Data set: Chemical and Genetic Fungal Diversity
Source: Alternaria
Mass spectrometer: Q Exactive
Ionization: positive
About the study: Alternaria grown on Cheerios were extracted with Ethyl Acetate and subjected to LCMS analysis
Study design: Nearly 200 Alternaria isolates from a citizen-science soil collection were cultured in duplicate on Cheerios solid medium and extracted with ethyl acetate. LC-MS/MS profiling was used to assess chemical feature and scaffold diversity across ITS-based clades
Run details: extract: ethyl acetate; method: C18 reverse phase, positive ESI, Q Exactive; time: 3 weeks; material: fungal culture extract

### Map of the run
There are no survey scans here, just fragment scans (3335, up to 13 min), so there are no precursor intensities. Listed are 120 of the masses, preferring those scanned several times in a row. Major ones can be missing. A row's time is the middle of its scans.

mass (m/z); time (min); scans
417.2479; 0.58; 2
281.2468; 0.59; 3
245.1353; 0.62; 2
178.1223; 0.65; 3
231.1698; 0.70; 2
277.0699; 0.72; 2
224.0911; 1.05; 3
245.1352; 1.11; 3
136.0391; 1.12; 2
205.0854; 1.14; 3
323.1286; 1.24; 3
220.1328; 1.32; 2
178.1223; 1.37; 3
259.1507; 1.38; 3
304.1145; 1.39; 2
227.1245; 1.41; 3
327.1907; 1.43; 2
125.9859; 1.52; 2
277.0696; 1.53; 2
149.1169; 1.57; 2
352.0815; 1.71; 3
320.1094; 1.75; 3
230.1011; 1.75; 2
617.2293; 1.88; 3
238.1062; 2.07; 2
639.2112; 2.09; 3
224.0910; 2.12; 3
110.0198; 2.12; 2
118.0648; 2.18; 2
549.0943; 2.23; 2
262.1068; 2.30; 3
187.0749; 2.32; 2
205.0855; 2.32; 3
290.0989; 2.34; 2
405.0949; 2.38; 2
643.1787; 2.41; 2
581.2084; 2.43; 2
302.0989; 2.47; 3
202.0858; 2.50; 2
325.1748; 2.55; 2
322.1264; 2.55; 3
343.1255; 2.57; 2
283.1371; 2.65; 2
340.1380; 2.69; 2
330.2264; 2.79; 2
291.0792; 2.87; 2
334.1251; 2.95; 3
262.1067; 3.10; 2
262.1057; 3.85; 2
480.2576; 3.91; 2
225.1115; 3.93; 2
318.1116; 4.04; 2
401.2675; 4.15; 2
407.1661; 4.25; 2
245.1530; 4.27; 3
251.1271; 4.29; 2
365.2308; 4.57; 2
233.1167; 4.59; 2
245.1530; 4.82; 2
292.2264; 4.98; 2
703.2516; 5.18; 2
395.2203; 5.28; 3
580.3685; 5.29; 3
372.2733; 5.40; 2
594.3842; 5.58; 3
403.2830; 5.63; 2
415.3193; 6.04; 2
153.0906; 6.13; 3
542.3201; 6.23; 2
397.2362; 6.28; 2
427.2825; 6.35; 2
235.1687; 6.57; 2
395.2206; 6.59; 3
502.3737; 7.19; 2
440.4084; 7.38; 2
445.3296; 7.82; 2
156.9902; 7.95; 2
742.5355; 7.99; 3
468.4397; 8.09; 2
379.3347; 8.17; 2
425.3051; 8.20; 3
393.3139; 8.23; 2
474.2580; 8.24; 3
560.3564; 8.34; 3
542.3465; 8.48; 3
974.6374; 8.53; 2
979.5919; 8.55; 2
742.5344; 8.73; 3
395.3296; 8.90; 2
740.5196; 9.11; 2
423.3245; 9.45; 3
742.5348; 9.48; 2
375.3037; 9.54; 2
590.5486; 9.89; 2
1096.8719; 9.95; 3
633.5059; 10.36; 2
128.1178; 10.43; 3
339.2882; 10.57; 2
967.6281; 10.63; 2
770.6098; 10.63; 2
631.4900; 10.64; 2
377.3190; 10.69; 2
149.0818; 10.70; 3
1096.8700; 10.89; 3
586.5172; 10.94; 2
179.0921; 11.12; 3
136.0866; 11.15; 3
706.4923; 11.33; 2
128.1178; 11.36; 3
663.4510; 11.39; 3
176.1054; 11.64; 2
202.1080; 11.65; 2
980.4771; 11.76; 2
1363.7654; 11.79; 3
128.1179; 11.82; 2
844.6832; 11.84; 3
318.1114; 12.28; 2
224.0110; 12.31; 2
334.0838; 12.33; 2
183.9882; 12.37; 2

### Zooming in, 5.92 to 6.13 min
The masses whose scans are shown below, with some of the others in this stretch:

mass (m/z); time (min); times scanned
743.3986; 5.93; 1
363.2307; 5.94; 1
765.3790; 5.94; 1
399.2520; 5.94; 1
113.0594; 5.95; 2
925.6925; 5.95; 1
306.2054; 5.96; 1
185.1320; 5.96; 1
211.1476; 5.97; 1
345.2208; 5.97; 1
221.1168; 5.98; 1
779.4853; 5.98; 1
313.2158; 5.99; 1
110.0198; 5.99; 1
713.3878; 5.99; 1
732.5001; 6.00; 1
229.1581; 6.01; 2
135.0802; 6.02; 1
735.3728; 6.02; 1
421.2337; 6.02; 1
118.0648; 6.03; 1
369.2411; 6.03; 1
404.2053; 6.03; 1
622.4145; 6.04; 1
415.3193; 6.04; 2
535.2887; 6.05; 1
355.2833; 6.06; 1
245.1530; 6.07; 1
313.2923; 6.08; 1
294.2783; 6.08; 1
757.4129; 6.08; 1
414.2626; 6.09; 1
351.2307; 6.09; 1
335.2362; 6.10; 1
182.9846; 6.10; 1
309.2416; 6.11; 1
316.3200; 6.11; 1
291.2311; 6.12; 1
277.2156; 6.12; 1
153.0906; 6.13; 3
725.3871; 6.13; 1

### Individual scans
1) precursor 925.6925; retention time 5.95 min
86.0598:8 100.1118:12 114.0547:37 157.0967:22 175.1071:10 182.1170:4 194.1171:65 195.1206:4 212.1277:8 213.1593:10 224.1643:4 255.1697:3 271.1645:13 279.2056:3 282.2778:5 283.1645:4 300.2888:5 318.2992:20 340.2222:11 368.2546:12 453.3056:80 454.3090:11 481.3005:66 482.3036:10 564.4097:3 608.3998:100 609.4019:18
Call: Low-mass fragments fit 157.0967 C7H13N2O2+, 114.0547 C5H8NO2+, 100.1118 C6H14N+, 86.0598 C4H8NO+.

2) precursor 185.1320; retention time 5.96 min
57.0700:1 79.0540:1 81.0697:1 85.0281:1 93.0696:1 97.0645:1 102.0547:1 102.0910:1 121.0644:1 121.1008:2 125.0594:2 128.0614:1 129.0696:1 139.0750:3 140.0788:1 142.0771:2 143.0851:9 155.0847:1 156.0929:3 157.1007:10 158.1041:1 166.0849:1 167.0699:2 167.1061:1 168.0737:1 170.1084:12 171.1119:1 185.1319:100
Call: Composition C14H17+; not identified further.
Peak assignments: 185.1319: C14H17+ (precursor); 170.1084: C13H14+•; 157.1007: C12H13+; 156.0929: C12H12+•; 155.0847: C12H11+; 143.0851: C11H11+; 142.0771: C11H10+•; 129.0696: C10H9+; 121.1008: C9H13+; 93.0696: C7H9+; 81.0697: C6H9+; 79.0540: C6H7+; 57.0700: C4H9+

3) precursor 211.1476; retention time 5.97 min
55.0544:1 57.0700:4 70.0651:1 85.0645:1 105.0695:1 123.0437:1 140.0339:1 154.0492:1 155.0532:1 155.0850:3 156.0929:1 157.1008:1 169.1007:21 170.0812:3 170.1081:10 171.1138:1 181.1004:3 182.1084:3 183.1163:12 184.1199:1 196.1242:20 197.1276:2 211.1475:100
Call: Composition C16H19+; not identified further.
Peak assignments: 211.1475: C16H19+ (precursor); 196.1242: C15H16+•; 183.1163: C14H15+; 182.1084: C14H14+•; 181.1004: C14H13+; 170.1081: C13H14+•; 169.1007: C13H13+; 157.1008: C12H13+; 155.0850: C12H11+; 57.0700: C4H9+

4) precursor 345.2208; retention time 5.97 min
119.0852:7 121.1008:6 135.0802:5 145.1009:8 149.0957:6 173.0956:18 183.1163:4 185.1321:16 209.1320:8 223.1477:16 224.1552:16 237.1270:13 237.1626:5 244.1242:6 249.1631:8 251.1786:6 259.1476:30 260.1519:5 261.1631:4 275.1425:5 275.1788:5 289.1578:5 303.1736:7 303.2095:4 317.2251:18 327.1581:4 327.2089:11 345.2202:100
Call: Ion formula probably C25H29O+.
Peak assignments: 345.2202: C25H29O+ (precursor); 327.2089: C25H27+; 317.2251: C24H29+; 303.2095: C23H27+; 303.1736: C22H23O+; 289.1578: C21H21O+; 275.1788: C21H23+; 275.1425: C20H19O+; 261.1631: C20H21+; 259.1476: C20H19+; 251.1786: C19H23+; 249.1631: C19H21+; 244.1242: C19H16+•; 237.1626: C18H21+; 237.1270: C17H17O+; 224.1552: C17H20+•; 223.1477: C17H19+; 209.1320: C16H17+; 185.1321: C14H17+; 183.1163: C14H15+; 173.0956: C12H13O+; 149.0957: C10H13O+; 145.1009: C11H13+; 135.0802: C9H11O+; 121.1008: C9H13+; 119.0852: C9H11+

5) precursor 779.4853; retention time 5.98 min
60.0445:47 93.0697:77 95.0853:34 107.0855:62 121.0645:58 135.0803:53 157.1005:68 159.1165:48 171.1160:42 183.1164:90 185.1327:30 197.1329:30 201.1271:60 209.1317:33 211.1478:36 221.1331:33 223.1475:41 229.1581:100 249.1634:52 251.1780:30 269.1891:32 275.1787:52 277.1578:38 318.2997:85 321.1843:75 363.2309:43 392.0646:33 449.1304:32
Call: Low-mass fragments fit 171.1160 C13H15+, 159.1165 C12H15+, 157.1005 C12H13+, 135.0803 C9H11O+, 121.0645 C8H9O+, 107.0855 C8H11+, 95.0853 C7H11+, 93.0697 C7H9+, 60.0445 C2H6NO+.

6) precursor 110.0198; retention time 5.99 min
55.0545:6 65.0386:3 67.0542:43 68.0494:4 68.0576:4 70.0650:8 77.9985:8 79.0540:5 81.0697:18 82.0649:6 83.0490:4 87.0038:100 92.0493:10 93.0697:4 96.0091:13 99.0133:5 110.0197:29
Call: Unassigned.

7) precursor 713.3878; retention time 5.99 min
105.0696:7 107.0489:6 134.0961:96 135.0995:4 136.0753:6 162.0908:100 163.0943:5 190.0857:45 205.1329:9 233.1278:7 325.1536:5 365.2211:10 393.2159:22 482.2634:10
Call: Ion formula probably C41H53N4O7+.
Peak assignments: 482.2634: C27H36N3O5+; 393.2159: C24H29N2O3+; 365.2211: C23H29N2O2+; 325.1536: C19H21N2O3+; 233.1278: C13H17N2O2+; 205.1329: C12H17N2O+; 190.0857: C11H12NO2+; 162.0908: C10H12NO+; 136.0753: C8H10NO+; 134.0961: C9H12N+; 107.0489: C7H7O+; 105.0696: C8H9+

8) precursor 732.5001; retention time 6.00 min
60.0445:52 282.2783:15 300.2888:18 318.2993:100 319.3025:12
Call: Low-mass fragments fit 60.0445 C2H6NO+. Ranked ion formulas (unconfirmed): C42H70NO9+, score 0.11; C40H71NNaO9+, score 0.10.

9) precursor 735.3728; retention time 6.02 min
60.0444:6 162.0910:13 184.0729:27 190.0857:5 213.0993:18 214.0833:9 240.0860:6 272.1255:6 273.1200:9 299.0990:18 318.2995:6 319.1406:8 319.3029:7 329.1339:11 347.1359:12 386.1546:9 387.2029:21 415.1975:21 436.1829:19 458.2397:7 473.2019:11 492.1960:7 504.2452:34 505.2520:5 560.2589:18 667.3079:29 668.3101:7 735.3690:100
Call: Low-mass fragments fit 60.0444 C2H6NO+.

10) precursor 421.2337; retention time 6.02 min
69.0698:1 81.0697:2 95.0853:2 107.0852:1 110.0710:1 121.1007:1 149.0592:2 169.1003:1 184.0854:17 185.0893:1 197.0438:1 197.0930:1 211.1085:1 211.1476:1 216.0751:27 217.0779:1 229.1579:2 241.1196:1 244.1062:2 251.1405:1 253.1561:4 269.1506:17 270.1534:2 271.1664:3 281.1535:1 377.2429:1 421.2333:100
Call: Likely formula C25H34O4 ([M+Na]+, ion C25H34NaO4+).
Peak assignments: 421.2333: C25H34NaO4+ (precursor); 377.2429: C24H34NaO2+; 281.1535: C19H21O2+; 271.1664: C16H24NaO2+; 269.1506: C16H22NaO2+; 253.1561: C16H22NaO+; 241.1196: C14H18NaO2+; 229.1579: C16H21O+; 216.0751: C11H13NaO3+•; 211.1085: C13H16NaO+; 197.0930: C12H14NaO+; 184.0854: C11H13NaO+•; 149.0592: C9H9O2+; 121.1007: C9H13+; 95.0853: C7H11+; 81.0697: C6H9+; 69.0698: C5H9+

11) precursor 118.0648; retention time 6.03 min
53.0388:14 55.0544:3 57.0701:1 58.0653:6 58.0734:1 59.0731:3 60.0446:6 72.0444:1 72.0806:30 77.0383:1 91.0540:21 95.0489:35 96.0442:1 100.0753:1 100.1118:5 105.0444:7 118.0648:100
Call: Ion formula probably C8H8N+.

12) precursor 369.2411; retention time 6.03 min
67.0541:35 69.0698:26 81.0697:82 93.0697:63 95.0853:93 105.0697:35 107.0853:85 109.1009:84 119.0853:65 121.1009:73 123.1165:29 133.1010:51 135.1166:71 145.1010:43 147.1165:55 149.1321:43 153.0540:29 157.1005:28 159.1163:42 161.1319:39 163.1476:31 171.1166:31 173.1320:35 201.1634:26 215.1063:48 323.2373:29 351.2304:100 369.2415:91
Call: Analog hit: terpestacin | CC1=CCC2(C)C(=O)C(O)=C(C(C)CO)C2CC=C(C)C(O)CCC(C)=CCC1 | [M+H-H2O]+ | delta -16.0313 | -CH4. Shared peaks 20, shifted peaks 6. That gives C24H33O3+. Treat the relationship as a lead only.
Peak assignments: 369.2415: C24H33O3+ (precursor); 351.2304: C24H31O2+; 215.1063: C14H15O2+; 201.1634: C15H21+; 173.1320: C13H17+; 171.1166: C13H15+; 163.1476: C12H19+; 161.1319: C12H17+; 159.1163: C12H15+; 157.1005: C12H13+; 149.1321: C11H17+; 147.1165: C11H15+; 145.1010: C11H13+; 135.1166: C10H15+; 133.1010: C10H13+; 123.1165: C9H15+; 121.1009: C9H13+; 119.0853: C9H11+; 109.1009: C8H13+; 107.0853: C8H11+; 105.0697: C8H9+; 95.0853: C7H11+; 93.0697: C7H9+; 81.0697: C6H9+

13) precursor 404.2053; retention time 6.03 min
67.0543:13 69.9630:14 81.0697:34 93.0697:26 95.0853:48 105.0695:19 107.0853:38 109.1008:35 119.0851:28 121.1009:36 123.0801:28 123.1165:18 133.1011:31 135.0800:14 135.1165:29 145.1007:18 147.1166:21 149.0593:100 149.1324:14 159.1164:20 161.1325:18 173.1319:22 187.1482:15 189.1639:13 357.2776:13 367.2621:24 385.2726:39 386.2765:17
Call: Ion formula probably C22H30NO6+.
Peak assignments: 189.1639: C14H21+; 187.1482: C14H19+; 173.1319: C13H17+; 161.1325: C12H17+; 159.1164: C12H15+; 149.1324: C11H17+; 149.0593: C9H9O2+; 147.1166: C11H15+; 145.1007: C11H13+; 135.1165: C10H15+; 135.0800: C9H11O+; 133.1011: C10H13+; 123.1165: C9H15+; 123.0801: C8H11O+; 121.1009: C9H13+; 119.0851: C9H11+; 109.1008: C8H13+; 107.0853: C8H11+; 105.0695: C8H9+; 95.0853: C7H11+; 93.0697: C7H9+; 81.0697: C6H9+; 67.0543: C5H7+

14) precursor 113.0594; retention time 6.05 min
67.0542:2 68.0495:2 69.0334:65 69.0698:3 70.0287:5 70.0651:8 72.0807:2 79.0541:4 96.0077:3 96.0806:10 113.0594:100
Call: Low-mass fragments fit 79.0541 C6H7+, 70.0287 C3H4NO+, 69.0698 C5H9+, 69.0334 C4H5O+.

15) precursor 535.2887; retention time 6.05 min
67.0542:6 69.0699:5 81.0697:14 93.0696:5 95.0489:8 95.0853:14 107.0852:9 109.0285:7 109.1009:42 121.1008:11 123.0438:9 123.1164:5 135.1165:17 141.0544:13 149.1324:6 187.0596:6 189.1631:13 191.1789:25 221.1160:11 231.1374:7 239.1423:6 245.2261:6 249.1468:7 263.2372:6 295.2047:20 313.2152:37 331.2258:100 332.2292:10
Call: Likely formula C29H42O9 ([M+H]+, ion C29H43O9+).
Peak assignments: 331.2258: C21H31O3+; 313.2152: C21H29O2+; 295.2047: C21H27O+; 263.2372: C18H31O+; 245.2261: C18H29+; 239.1423: C17H19O+; 231.1374: C15H19O2+; 221.1160: C13H17O3+; 191.1789: C14H23+; 189.1631: C14H21+; 187.0596: C8H11O5+; 149.1324: C11H17+; 141.0544: C7H9O3+; 135.1165: C10H15+; 123.1164: C9H15+; 123.0438: C7H7O2+; 121.1008: C9H13+; 109.1009: C8H13+; 109.0285: C6H5O2+; 107.0852: C8H11+; 95.0853: C7H11+; 95.0489: C6H7O+; 93.0696: C7H9+; 81.0697: C6H9+; 69.0699: C5H9+; 67.0542: C5H7+

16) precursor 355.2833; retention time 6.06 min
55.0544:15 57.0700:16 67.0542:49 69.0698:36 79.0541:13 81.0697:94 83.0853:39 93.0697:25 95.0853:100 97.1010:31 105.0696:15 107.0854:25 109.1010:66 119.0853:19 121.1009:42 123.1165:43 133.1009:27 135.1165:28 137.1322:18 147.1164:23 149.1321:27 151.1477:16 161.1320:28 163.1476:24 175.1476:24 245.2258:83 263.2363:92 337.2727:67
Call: Likely formula C21H38O4 ([M+H]+, ion C21H39O4+).
Peak assignments: 337.2727: C21H37O3+; 263.2363: C18H31O+; 245.2258: C18H29+; 175.1476: C13H19+; 163.1476: C12H19+; 161.1320: C12H17+; 151.1477: C11H19+; 149.1321: C11H17+; 147.1164: C11H15+; 137.1322: C10H17+; 135.1165: C10H15+; 133.1009: C10H13+; 123.1165: C9H15+; 121.1009: C9H13+; 119.0853: C9H11+; 109.1010: C8H13+; 107.0854: C8H11+; 105.0696: C8H9+; 97.1010: C7H13+; 95.0853: C7H11+; 93.0697: C7H9+; 83.0853: C6H11+; 81.0697: C6H9+; 79.0541: C6H7+; 69.0698: C5H9+; 67.0542: C5H7+; 57.0700: C4H9+; 55.0544: C4H7+

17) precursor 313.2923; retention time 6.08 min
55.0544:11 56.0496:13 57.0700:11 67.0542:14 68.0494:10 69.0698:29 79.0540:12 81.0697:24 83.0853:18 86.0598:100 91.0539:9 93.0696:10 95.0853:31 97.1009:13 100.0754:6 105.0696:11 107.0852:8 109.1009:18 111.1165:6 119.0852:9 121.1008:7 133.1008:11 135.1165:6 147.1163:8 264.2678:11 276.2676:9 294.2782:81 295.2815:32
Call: Ion formula probably C19H38NO2+. What was isolated is the M+1 isotope of that ion.

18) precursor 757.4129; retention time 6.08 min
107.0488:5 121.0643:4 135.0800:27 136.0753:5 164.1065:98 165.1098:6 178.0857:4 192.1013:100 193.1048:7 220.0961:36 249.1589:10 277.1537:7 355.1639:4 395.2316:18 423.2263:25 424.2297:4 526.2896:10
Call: Low-mass fragments fit 164.1065 C10H14NO+, 136.0753 C8H10NO+, 135.0800 C9H11O+.

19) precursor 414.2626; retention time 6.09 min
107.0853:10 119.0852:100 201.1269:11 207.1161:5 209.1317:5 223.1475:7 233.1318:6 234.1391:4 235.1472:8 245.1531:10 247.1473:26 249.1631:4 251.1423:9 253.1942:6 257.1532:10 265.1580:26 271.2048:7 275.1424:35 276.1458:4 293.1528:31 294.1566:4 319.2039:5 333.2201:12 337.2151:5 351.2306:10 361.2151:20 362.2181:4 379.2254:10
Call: Ion formula probably C25H36NO4+. Another ion of the same compound would help confirm this.
Peak assignments: 379.2254: C25H31O3+; 361.2151: C25H29O2+; 351.2306: C24H31O2+; 337.2151: C23H29O2+; 333.2201: C24H29O+; 319.2039: C23H27O+; 271.2048: C19H27O+; 265.1580: C19H21O+; 257.1532: C17H21O2+; 253.1942: C19H25+; 251.1423: C18H19O+; 245.1531: C16H21O2+; 235.1472: C18H19+; 223.1475: C17H19+; 209.1317: C16H17+; 207.1161: C16H15+; 201.1269: C14H17O+; 119.0852: C9H11+; 107.0853: C8H11+

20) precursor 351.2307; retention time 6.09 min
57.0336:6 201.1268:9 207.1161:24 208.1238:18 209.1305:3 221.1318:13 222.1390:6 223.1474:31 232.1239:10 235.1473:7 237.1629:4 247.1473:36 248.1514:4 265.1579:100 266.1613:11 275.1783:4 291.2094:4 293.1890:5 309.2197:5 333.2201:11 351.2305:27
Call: Composition C24H31O2+; not identified further.
Peak assignments: 351.2305: C24H31O2+ (precursor); 333.2201: C24H29O+; 309.2197: C22H29O+; 293.1890: C21H25O+; 291.2094: C22H27+; 265.1579: C19H21O+; 247.1473: C19H19+; 237.1629: C18H21+; 235.1473: C18H19+; 232.1239: C18H16+•; 223.1474: C17H19+; 221.1318: C17H17+; 208.1238: C16H16+•; 207.1161: C16H15+; 201.1268: C14H17O+; 57.0336: C3H5O+

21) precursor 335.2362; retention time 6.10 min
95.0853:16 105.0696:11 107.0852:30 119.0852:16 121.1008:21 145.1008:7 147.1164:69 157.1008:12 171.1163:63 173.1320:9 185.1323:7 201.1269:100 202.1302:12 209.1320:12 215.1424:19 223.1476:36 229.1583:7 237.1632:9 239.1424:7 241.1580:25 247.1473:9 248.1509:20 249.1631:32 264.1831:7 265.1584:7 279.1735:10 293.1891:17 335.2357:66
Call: Ion formula probably C24H31O+.
Peak assignments: 335.2357: C24H31O+ (precursor); 293.1891: C21H25O+; 279.1735: C20H23O+; 265.1584: C19H21O+; 249.1631: C19H21+; 247.1473: C19H19+; 241.1580: C17H21O+; 239.1424: C17H19O+; 237.1632: C18H21+; 229.1583: C16H21O+; 223.1476: C17H19+; 215.1424: C15H19O+; 209.1320: C16H17+; 201.1269: C14H17O+; 185.1323: C14H17+; 173.1320: C13H17+; 171.1163: C13H15+; 157.1008: C12H13+; 147.1164: C11H15+; 145.1008: C11H13+; 121.1008: C9H13+; 119.0852: C9H11+; 107.0852: C8H11+; 105.0696: C8H9+; 95.0853: C7H11+

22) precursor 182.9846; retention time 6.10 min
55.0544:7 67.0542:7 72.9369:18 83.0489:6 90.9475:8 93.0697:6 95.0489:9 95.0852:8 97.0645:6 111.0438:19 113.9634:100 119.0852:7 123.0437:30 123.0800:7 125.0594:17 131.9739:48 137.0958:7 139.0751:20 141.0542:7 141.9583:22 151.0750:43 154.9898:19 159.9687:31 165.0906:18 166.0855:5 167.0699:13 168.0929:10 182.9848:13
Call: Probably not a sample metabolite as such: iron adduct ion, FeC5H7N2O2+. A better scan would help confirm this.

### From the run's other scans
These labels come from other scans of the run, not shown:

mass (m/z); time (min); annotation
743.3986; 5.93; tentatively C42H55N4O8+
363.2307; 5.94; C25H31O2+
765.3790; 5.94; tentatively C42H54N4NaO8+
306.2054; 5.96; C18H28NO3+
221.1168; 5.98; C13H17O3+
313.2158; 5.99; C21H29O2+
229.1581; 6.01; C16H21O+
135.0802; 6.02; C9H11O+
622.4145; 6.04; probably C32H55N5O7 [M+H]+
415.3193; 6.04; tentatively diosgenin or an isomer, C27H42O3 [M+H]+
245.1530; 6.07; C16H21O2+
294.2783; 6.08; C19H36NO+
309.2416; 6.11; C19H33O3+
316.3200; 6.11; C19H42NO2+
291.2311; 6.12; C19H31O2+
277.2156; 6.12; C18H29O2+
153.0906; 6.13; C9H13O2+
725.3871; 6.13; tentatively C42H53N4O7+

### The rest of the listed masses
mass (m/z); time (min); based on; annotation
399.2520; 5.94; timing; probably [M+H]+ of the molecule that gives 421.2337 (C25H34O4)
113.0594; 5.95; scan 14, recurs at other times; unknown (perhaps background, or a peak's tail)
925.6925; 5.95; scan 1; unknown
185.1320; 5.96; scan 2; C14H17+
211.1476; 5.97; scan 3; C16H19+
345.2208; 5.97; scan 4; tentatively C25H29O+
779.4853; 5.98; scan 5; unknown
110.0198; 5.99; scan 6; unknown
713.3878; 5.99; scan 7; tentatively C41H53N4O7+
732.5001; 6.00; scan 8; unknown
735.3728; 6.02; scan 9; unknown
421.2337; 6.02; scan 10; probably C25H34O4 [M+Na]+
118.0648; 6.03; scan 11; tentatively C8H8N+
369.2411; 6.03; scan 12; C24H33O3+
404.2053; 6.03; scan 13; tentatively C22H30NO6+
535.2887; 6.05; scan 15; probably C29H42O9 [M+H]+
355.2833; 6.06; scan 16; probably C21H38O4 [M+H]+
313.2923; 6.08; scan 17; perhaps an isotope peak of C19H38NO2+
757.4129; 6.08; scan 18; unknown
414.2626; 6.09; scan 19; tentatively C25H36NO4+
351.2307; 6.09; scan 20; C24H31O2+
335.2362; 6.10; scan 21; tentatively C24H31O+
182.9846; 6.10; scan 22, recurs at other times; probably an iron adduct ion (perhaps background, or a peak's tail)

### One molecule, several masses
- At 6.02 min, 2 masses probably come from one molecule, C25H34O4: 421.2337 [M+Na]+ and 399.2520 [M+H]+.